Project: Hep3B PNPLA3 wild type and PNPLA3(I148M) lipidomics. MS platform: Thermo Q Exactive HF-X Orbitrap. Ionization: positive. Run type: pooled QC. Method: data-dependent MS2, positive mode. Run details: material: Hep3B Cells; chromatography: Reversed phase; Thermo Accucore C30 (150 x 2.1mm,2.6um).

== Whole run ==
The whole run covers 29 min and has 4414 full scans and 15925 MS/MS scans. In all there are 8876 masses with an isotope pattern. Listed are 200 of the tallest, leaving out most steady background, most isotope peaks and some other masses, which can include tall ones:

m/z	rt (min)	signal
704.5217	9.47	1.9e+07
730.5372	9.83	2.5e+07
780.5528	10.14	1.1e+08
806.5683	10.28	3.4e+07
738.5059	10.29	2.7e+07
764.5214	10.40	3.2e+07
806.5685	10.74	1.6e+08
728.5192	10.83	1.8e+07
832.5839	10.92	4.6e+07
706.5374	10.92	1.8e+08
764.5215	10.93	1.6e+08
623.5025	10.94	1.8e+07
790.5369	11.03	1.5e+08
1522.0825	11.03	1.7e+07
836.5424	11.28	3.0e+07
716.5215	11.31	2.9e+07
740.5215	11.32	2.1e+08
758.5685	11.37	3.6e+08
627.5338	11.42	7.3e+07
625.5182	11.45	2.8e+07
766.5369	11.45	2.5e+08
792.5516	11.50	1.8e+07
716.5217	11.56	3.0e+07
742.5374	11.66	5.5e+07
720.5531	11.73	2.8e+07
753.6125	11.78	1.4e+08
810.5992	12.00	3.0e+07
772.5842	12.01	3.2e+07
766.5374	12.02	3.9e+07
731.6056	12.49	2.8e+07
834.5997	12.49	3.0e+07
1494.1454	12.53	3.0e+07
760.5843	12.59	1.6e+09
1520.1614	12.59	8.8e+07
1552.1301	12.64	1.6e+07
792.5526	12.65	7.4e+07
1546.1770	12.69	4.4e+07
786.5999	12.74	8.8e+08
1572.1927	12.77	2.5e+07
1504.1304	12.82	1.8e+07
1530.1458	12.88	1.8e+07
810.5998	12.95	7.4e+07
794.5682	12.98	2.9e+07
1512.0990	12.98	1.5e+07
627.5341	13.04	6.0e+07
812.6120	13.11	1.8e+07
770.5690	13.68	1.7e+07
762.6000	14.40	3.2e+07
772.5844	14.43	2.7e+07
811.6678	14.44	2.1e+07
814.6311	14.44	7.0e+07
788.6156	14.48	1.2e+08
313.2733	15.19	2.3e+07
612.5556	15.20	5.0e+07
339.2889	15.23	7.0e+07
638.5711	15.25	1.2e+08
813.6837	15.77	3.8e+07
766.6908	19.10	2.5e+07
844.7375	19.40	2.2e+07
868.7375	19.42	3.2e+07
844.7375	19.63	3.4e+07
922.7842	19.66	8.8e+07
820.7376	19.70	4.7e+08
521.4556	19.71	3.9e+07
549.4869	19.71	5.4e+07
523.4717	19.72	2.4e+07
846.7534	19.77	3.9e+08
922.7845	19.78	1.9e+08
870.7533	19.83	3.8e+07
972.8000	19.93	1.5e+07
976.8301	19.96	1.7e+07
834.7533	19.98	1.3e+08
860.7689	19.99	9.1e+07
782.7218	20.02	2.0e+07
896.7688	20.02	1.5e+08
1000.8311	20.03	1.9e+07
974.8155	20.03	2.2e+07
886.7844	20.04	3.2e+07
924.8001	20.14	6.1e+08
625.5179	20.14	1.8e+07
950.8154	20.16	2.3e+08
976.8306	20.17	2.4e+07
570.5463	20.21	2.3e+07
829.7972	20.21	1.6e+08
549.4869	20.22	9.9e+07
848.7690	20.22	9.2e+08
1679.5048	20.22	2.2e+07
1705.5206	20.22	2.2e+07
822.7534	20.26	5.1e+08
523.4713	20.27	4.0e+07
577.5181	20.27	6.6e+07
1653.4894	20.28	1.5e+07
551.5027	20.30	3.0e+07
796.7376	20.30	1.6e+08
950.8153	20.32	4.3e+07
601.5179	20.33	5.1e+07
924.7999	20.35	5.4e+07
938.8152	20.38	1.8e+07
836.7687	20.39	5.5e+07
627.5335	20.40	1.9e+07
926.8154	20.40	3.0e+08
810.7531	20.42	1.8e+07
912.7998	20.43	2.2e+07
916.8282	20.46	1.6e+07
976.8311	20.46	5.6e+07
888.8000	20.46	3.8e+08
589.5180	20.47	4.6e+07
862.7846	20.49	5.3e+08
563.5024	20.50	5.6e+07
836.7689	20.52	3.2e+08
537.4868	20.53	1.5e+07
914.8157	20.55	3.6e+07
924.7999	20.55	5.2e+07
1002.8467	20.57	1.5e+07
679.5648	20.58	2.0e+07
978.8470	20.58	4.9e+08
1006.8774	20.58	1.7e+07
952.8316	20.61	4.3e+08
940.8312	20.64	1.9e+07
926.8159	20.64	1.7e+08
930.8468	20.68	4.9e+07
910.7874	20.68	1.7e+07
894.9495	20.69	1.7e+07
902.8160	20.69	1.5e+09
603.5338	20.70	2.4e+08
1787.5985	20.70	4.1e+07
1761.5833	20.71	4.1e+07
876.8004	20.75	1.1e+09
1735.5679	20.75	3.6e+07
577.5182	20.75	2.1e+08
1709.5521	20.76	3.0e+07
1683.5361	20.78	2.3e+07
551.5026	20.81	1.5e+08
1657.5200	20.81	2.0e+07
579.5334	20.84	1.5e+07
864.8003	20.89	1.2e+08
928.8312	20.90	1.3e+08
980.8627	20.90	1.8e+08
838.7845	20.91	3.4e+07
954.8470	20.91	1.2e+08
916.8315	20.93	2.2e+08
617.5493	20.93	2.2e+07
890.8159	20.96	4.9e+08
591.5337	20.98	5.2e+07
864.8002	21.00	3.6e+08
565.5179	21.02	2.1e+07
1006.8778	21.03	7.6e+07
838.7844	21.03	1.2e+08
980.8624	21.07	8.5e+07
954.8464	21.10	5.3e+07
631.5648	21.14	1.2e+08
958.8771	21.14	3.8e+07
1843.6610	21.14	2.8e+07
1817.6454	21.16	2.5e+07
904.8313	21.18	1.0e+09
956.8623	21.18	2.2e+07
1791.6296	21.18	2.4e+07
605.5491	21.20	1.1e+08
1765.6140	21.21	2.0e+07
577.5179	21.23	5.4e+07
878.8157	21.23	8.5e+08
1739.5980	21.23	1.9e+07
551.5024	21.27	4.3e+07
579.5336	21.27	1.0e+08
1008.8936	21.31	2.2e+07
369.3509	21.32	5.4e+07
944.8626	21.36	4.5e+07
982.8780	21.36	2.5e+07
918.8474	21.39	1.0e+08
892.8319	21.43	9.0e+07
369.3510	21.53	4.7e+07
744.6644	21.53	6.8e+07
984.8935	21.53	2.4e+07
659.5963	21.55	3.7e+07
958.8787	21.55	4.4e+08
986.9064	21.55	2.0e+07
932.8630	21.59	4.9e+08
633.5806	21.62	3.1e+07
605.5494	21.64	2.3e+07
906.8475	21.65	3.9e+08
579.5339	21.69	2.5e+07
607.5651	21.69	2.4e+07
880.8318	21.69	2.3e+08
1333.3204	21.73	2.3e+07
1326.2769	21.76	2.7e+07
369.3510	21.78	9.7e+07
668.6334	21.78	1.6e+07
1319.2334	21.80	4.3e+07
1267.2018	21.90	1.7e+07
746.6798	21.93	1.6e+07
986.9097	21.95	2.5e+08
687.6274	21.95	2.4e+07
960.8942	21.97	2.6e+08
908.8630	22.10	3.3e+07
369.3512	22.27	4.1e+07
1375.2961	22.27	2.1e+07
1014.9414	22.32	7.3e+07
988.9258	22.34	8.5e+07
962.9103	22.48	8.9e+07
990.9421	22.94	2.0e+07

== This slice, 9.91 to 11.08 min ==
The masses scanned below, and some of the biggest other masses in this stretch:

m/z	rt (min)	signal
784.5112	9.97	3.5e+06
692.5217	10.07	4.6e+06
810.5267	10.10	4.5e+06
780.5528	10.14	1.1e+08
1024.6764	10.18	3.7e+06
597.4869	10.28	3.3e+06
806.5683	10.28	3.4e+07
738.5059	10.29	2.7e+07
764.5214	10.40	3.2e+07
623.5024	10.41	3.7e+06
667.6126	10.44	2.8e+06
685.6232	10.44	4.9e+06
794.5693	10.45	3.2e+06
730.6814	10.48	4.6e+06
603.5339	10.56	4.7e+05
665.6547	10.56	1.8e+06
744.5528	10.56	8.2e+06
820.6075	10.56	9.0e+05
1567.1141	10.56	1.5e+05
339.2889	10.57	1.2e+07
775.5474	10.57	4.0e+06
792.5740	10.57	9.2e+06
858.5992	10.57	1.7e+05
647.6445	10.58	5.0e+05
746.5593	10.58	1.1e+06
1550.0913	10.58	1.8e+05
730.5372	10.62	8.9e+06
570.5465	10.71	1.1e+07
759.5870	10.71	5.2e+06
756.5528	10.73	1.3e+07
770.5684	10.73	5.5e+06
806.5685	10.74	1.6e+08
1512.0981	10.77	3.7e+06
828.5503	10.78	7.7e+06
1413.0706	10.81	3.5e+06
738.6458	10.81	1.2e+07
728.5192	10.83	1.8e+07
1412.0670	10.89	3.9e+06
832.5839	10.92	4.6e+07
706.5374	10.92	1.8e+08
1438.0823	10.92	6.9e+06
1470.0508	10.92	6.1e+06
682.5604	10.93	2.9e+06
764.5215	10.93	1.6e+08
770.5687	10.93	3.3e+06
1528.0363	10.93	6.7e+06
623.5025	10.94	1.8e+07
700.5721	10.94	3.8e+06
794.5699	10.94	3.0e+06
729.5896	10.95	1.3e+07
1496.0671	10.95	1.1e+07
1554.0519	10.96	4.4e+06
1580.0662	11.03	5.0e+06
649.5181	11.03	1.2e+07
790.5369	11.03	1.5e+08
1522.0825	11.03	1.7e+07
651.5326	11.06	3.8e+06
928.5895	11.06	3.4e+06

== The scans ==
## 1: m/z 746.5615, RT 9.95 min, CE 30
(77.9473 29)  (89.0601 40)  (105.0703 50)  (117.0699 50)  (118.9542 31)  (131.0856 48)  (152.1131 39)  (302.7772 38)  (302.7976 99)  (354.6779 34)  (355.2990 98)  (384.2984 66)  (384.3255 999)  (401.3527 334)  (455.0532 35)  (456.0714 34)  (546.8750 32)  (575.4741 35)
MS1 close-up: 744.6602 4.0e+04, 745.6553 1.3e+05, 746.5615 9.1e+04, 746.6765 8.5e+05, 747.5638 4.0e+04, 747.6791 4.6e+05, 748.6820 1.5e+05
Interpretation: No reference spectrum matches. No formula scored well. The spectrum may be mixed.

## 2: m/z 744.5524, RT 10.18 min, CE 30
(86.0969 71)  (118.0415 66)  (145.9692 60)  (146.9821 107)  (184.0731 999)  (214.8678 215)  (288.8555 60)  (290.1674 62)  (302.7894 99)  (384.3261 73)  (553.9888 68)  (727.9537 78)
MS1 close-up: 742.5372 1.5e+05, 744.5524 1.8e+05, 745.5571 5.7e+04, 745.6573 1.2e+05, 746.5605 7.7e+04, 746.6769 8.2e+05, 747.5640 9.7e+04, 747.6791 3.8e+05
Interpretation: Likely formula C41H78NO8P ([M+H]+, ion C41H79NO8P+). Likely class: Glycerophospholipids.
Fragment ions:
m/z 384.3261 C26H42NO+
m/z 184.0731 C5H15NO4P+
m/z 86.0969 C5H12N+

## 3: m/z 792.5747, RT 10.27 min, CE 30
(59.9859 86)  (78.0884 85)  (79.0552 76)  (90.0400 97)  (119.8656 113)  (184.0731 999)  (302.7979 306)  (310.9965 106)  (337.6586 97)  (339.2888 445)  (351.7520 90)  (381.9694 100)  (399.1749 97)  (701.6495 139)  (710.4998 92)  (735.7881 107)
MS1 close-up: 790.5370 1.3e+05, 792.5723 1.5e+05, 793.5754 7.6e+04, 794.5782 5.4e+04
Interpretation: Ion formula C42H83NO10P+; adduct and structure open. This scan alone may not settle the call.

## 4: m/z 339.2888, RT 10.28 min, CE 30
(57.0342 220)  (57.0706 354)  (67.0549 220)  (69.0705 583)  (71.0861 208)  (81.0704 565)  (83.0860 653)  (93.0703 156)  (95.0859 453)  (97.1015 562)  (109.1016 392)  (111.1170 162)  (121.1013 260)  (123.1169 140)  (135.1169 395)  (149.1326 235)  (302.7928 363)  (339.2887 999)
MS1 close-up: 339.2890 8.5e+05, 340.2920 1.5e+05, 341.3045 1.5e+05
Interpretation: Ion formula C21H39O3+; adduct and structure open. May be an in-source fragment.
Fragment ions:
m/z 339.2887 C21H39O3+ precursor
m/z 149.1326 C11H17+
m/z 135.1169 C10H15+
m/z 123.1169 C9H15+
m/z 121.1013 C9H13+
m/z 111.1170 C8H15+
m/z 109.1016 C8H13+
m/z 97.1015 C7H13+
m/z 95.0859 C7H11+
m/z 93.0703 C7H9+
m/z 83.0860 C6H11+
m/z 81.0704 C6H9+
m/z 71.0861 C5H11+
m/z 69.0705 C5H9+
m/z 67.0549 C5H7+
m/z 57.0706 C4H9+
m/z 57.0342 C3H5O+

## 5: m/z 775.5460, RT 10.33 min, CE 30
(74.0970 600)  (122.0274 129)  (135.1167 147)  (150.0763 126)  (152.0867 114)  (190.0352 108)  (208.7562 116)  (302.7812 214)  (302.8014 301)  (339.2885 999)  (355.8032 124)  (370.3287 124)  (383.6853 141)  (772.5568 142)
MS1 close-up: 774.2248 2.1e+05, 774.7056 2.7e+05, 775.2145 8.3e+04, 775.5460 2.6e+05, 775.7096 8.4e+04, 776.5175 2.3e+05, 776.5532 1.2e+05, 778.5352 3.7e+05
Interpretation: Appears at about the same time as scan 3, and together they fit one molecule, C42H79O10P, as [M+NH4]+ there and [M+H]+ here. That would make the ion C42H80O10P+.

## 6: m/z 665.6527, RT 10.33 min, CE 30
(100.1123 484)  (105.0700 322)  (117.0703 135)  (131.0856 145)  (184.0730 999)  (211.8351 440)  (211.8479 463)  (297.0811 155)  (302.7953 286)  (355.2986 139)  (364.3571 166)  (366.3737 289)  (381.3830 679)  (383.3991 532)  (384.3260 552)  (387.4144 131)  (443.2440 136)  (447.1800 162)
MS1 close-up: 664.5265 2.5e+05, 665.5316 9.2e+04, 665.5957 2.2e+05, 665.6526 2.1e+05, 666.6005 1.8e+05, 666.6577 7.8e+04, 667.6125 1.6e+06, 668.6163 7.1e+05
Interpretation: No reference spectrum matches. No formula scored well. The spectrum may be mixed.

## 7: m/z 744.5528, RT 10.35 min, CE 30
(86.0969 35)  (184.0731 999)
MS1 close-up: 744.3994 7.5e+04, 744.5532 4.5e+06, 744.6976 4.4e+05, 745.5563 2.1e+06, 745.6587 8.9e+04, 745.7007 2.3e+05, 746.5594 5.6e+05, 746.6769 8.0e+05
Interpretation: Ion formula C41H79NO8P+; adduct and structure open.
Fragment ions:
m/z 184.0731 C5H15NO4P+

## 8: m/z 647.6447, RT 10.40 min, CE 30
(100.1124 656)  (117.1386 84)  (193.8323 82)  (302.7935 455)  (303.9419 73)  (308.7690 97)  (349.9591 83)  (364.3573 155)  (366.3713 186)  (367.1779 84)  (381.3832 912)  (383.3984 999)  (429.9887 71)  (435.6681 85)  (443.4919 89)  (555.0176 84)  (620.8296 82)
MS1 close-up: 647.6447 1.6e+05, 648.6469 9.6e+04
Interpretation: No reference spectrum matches. No formula scored well.

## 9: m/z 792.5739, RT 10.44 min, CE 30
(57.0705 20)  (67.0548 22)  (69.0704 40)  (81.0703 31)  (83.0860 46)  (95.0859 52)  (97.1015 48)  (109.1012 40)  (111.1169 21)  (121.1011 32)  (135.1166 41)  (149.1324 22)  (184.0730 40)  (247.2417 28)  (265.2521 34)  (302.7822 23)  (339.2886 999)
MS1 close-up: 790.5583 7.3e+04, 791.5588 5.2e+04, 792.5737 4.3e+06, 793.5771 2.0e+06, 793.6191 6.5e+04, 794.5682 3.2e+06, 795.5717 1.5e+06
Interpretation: Ion formula C42H83NO10P+; adduct and structure open.

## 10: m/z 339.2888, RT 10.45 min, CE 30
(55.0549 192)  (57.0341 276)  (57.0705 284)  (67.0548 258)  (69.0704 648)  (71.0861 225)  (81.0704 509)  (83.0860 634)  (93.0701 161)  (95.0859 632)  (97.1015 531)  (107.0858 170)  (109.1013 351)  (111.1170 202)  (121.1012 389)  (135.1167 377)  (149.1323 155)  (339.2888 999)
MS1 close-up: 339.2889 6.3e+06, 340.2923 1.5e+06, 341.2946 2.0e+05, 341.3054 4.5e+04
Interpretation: Ion formula C21H39O3+; adduct and structure open. May be an in-source fragment.
Fragment ions:
m/z 339.2888 C21H39O3+ precursor
m/z 149.1323 C11H17+
m/z 135.1167 C10H15+
m/z 121.1012 C9H13+
m/z 111.1170 C8H15+
m/z 109.1013 C8H13+
m/z 107.0858 C8H11+
m/z 97.1015 C7H13+
m/z 95.0859 C7H11+
m/z 93.0701 C7H9+
m/z 83.0860 C6H11+
m/z 81.0704 C6H9+
m/z 71.0861 C5H11+
m/z 69.0704 C5H9+
m/z 67.0548 C5H7+
m/z 57.0705 C4H9+
m/z 57.0341 C3H5O+
m/z 55.0549 C4H7+

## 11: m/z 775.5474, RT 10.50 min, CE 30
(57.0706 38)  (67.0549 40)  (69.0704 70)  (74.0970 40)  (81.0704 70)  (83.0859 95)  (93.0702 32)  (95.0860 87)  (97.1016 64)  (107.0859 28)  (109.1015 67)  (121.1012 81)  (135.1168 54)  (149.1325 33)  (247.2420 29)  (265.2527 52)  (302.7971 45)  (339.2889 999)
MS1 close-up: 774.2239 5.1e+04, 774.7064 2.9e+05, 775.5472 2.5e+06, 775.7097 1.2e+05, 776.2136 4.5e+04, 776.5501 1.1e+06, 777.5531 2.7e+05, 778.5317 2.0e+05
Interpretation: This mass peaks at the same time as that of scan 3, and together they fit one molecule, C42H79O10P, as [M+NH4]+ there and [M+H]+ here. So this ion is probably C42H80O10P+.

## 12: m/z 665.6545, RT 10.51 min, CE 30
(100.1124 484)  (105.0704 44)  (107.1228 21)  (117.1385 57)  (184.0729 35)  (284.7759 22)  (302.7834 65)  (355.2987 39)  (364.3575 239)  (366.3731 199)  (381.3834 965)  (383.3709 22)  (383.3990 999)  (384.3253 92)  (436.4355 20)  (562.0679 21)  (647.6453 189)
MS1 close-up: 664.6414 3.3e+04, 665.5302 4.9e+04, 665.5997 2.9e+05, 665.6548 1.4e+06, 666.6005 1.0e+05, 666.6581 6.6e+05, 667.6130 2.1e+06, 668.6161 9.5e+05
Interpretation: Likely formula C42H84N2O3 ([M+H]+, ion C42H85N2O3+).

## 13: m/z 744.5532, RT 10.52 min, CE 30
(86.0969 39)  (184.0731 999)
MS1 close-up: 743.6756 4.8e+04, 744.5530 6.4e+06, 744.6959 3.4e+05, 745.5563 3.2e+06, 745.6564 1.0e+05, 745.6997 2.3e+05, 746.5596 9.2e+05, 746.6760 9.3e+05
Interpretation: Likely formula C41H78NO8P ([M+H]+, ion C41H79NO8P+).
Fragment ions:
m/z 184.0731 C5H15NO4P+

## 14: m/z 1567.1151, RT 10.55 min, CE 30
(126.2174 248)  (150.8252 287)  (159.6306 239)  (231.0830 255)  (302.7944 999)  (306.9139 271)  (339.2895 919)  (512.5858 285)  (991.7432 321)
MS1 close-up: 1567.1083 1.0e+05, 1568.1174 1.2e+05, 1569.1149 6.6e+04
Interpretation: This mass peaks at the same time as that of scan 3, and together they fit one molecule, C42H79O10P, as [M+NH4]+ there and [2M+NH4]+ here. The ion is then C84H162NO20P2+.

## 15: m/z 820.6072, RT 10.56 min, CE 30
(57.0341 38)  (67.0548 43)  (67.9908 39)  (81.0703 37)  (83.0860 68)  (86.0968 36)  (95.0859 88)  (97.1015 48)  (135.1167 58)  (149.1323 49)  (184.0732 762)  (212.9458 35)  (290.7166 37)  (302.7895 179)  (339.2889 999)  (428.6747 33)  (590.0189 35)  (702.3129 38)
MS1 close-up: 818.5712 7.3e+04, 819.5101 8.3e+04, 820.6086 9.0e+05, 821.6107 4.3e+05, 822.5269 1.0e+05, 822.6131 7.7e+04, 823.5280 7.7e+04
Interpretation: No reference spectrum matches. No formula scored well.

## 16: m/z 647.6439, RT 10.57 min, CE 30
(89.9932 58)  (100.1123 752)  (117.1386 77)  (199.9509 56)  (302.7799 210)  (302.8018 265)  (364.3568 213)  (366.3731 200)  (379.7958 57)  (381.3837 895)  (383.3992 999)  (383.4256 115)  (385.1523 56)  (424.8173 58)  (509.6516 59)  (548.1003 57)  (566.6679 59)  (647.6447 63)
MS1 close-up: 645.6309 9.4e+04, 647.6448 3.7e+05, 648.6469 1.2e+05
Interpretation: Likely formula C42H82N2O2 ([M+H]+, ion C42H83N2O2+). Likely class: Fatty Acyls.
Structure candidates for C42H82N2O2 [M+H]+, most likely first:
CCCCCCCCC=CCCCCCCCC(=O)NCCCCC(C)NC(=O)CCCCCCCCCCCCCCCCC, p=0.20
CCCCCCCCC=CCCCCCCCC(=O)NCCCCCCNC(=O)CCCCCCCCCCCCCCCCC (in silico), p=0.13
not listed, p=0.67
Fragment ions:
m/z 647.6447 C42H83N2O2+ precursor
m/z 383.4256 C26H55O+
m/z 381.3837 C24H49N2O+
m/z 366.3731 C24H48NO+
m/z 117.1386 C6H17N2+
m/z 100.1123 C6H14N+

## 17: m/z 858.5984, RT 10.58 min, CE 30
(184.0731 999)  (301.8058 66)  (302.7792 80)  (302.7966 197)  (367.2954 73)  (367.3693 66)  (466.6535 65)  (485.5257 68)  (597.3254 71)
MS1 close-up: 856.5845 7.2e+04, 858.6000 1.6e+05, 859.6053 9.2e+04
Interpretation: Lipid: PC 42:8 (C50H84NO8P, [M+H]+). Sum composition; the individual chains are not resolved.
Fragment ions:
m/z 184.0731 C5H15NO4P+

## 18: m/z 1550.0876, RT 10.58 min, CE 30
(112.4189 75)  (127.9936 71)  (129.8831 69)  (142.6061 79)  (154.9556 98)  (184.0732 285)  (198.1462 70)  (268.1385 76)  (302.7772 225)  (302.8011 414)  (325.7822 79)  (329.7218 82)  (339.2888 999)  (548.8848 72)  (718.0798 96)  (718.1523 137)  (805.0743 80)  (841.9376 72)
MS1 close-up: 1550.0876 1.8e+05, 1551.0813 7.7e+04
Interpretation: This mass peaks at the same time as that of scan 3, and together they fit one molecule, C42H79O10P, as [M+NH4]+ there and [2M+H]+ here. That would make the ion C84H159O20P2+.

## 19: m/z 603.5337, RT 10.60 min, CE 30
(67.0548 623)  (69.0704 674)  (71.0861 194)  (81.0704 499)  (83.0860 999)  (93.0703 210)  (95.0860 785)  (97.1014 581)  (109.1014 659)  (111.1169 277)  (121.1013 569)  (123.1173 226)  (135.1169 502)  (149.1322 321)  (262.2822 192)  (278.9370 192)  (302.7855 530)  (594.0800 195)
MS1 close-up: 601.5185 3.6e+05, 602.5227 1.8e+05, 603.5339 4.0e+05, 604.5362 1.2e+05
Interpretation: Ion formula C39H71O4+; adduct and structure open.
Fragment ions:
m/z 149.1322 C11H17+
m/z 135.1169 C10H15+
m/z 123.1173 C9H15+
m/z 121.1013 C9H13+
m/z 111.1169 C8H15+
m/z 109.1014 C8H13+
m/z 97.1014 C7H13+
m/z 95.0860 C7H11+
m/z 93.0703 C7H9+
m/z 83.0860 C6H11+
m/z 81.0704 C6H9+
m/z 71.0861 C5H11+
m/z 69.0704 C5H9+
m/z 67.0548 C5H7+

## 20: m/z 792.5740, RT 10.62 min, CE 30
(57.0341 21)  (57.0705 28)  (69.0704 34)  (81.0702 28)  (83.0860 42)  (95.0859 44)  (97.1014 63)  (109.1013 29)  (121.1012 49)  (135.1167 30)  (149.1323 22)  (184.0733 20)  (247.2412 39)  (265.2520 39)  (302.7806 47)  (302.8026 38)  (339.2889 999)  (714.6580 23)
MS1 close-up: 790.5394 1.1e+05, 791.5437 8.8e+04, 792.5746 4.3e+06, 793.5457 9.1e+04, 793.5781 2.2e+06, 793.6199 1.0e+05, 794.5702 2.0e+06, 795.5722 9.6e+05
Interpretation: Ion formula C42H83NO10P+; adduct and structure open.

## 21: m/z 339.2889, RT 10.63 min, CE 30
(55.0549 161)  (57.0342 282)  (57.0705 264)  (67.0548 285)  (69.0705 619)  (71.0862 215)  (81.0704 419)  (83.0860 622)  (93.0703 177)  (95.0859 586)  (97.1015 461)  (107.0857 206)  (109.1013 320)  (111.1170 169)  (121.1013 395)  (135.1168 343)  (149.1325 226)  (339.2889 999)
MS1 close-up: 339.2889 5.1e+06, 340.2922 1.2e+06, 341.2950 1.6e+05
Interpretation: Ion formula C21H39O3+; adduct and structure open. May be an in-source fragment.
Fragment ions:
m/z 339.2889 C21H39O3+ precursor
m/z 149.1325 C11H17+
m/z 135.1168 C10H15+
m/z 121.1013 C9H13+
m/z 111.1170 C8H15+
m/z 109.1013 C8H13+
m/z 107.0857 C8H11+
m/z 97.1015 C7H13+
m/z 95.0859 C7H11+
m/z 93.0703 C7H9+
m/z 83.0860 C6H11+
m/z 81.0704 C6H9+
m/z 71.0862 C5H11+
m/z 69.0705 C5H9+
m/z 67.0548 C5H7+
m/z 57.0705 C4H9+
m/z 57.0342 C3H5O+
m/z 55.0549 C4H7+

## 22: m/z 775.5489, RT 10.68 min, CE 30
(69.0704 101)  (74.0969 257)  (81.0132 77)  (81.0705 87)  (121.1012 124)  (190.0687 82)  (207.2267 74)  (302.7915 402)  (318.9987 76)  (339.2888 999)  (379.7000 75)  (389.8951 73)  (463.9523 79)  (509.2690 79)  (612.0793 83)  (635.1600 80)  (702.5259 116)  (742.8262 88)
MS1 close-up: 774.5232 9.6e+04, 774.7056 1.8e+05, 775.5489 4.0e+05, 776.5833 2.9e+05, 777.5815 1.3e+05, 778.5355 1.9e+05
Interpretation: This mass peaks at the same time as that of scan 3, and together they fit one molecule, C42H79O10P, as [M+NH4]+ there and [M+H]+ here. That would make the ion C42H80O10P+.

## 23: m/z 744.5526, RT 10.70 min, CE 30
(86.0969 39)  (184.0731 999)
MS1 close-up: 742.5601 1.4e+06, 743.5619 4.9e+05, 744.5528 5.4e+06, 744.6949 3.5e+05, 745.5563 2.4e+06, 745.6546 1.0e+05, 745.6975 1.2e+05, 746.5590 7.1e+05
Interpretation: Ion formula C41H79NO8P+; adduct and structure open. Likely class: Glycerophospholipids.
Fragment ions:
m/z 184.0731 C5H15NO4P+

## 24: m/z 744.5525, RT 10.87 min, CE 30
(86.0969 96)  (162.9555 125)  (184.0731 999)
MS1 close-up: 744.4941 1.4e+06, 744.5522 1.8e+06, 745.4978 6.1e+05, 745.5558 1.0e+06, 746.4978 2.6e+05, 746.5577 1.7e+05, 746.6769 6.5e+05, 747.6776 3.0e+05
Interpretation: Ion formula C41H79NO8P+; adduct and structure open.
Fragment ions:
m/z 184.0731 C5H15NO4P+
m/z 86.0969 C5H12N+

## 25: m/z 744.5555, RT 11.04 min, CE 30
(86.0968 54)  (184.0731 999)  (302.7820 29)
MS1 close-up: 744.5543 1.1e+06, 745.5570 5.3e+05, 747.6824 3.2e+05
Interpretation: Ion formula C41H79NO8P+; adduct and structure open. Likely class: Glycerophospholipids.
Fragment ions:
m/z 184.0731 C5H15NO4P+
m/z 86.0968 C5H12N+

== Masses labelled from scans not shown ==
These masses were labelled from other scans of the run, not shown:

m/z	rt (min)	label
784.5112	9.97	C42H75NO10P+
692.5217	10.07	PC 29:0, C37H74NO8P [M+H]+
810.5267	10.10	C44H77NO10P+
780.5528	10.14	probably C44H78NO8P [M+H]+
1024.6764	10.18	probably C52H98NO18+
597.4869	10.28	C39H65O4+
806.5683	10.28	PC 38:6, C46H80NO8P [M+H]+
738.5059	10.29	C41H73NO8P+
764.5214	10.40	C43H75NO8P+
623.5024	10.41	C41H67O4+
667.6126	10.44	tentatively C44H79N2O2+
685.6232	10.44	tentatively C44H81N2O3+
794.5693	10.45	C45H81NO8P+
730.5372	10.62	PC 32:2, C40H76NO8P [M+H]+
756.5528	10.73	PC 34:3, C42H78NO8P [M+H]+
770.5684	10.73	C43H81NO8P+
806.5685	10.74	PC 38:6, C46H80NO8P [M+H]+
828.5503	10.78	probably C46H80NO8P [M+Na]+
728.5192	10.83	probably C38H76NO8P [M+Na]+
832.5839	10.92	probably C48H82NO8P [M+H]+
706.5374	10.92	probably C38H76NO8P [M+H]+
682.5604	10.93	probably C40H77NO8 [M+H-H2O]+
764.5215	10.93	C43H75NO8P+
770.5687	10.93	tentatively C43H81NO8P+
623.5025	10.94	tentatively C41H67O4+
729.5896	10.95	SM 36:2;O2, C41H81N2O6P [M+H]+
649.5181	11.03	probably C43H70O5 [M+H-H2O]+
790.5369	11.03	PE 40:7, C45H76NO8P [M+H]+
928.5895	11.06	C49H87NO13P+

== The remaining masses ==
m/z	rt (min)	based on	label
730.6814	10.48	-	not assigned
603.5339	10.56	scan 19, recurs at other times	C39H71O4+ (perhaps background, or a peak's tail)
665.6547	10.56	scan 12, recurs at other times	probably C42H84N2O3 [M+H]+ (perhaps background, or a peak's tail)
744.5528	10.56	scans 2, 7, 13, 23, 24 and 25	probably C41H78NO8P [M+H]+
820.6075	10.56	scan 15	not assigned
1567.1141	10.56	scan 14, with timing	probably [2M+NH4]+ of the molecule that gives 792.5740 (C42H79O10P)
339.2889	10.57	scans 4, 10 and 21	C21H39O3+
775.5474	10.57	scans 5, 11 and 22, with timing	probably [M+H]+ of the molecule that gives 792.5740 (C42H79O10P)
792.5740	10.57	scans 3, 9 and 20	probably C42H83NO10P+, which with 775.5474, 1550.0913 and 1567.1141 fits [M+NH4]+ of C42H79O10P
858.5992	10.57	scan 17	PC 42:8, C50H84NO8P [M+H]+
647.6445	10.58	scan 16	probably C42H82N2O2 [M+H]+
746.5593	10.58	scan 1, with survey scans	probably an isotope peak of 744.5528
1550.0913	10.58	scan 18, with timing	probably [2M+H]+ of the molecule that gives 792.5740 (C42H79O10P)
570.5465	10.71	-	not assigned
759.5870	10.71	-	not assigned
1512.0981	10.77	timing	probably [2M+H]+ of the molecule that gives 756.5528 (PC 34:3)
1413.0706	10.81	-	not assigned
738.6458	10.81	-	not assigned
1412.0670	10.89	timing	probably [2M+H]+ of the molecule that gives 706.5374 (C38H76NO8P)
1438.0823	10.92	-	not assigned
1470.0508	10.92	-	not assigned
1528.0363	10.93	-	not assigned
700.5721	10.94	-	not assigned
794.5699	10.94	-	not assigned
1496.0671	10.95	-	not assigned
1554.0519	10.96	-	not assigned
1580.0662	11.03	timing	probably [2M+H]+ of the molecule that gives 790.5369 (PE 40:7)
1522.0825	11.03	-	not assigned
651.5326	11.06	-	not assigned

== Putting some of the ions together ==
- At 10.57 min, 4 masses probably come from one molecule, C42H79O10P: 792.5740 [M+NH4]+, 775.5474 [M+H]+, 1550.0913 [2M+H]+ and 1567.1141 [2M+NH4]+.
- At 10.73 min, 2 masses probably come from one molecule, PC 34:3 (C42H78NO8P): 756.5528 [M+H]+ and 1512.0981 [2M+H]+.
- At 10.92 min, 2 masses probably come from one molecule, C38H76NO8P: 706.5374 [M+H]+ and 1412.0670 [2M+H]+.
- At 11.03 min, 2 masses probably come from one molecule, PE 40:7 (C45H76NO8P): 790.5369 [M+H]+ and 1580.0662 [2M+H]+.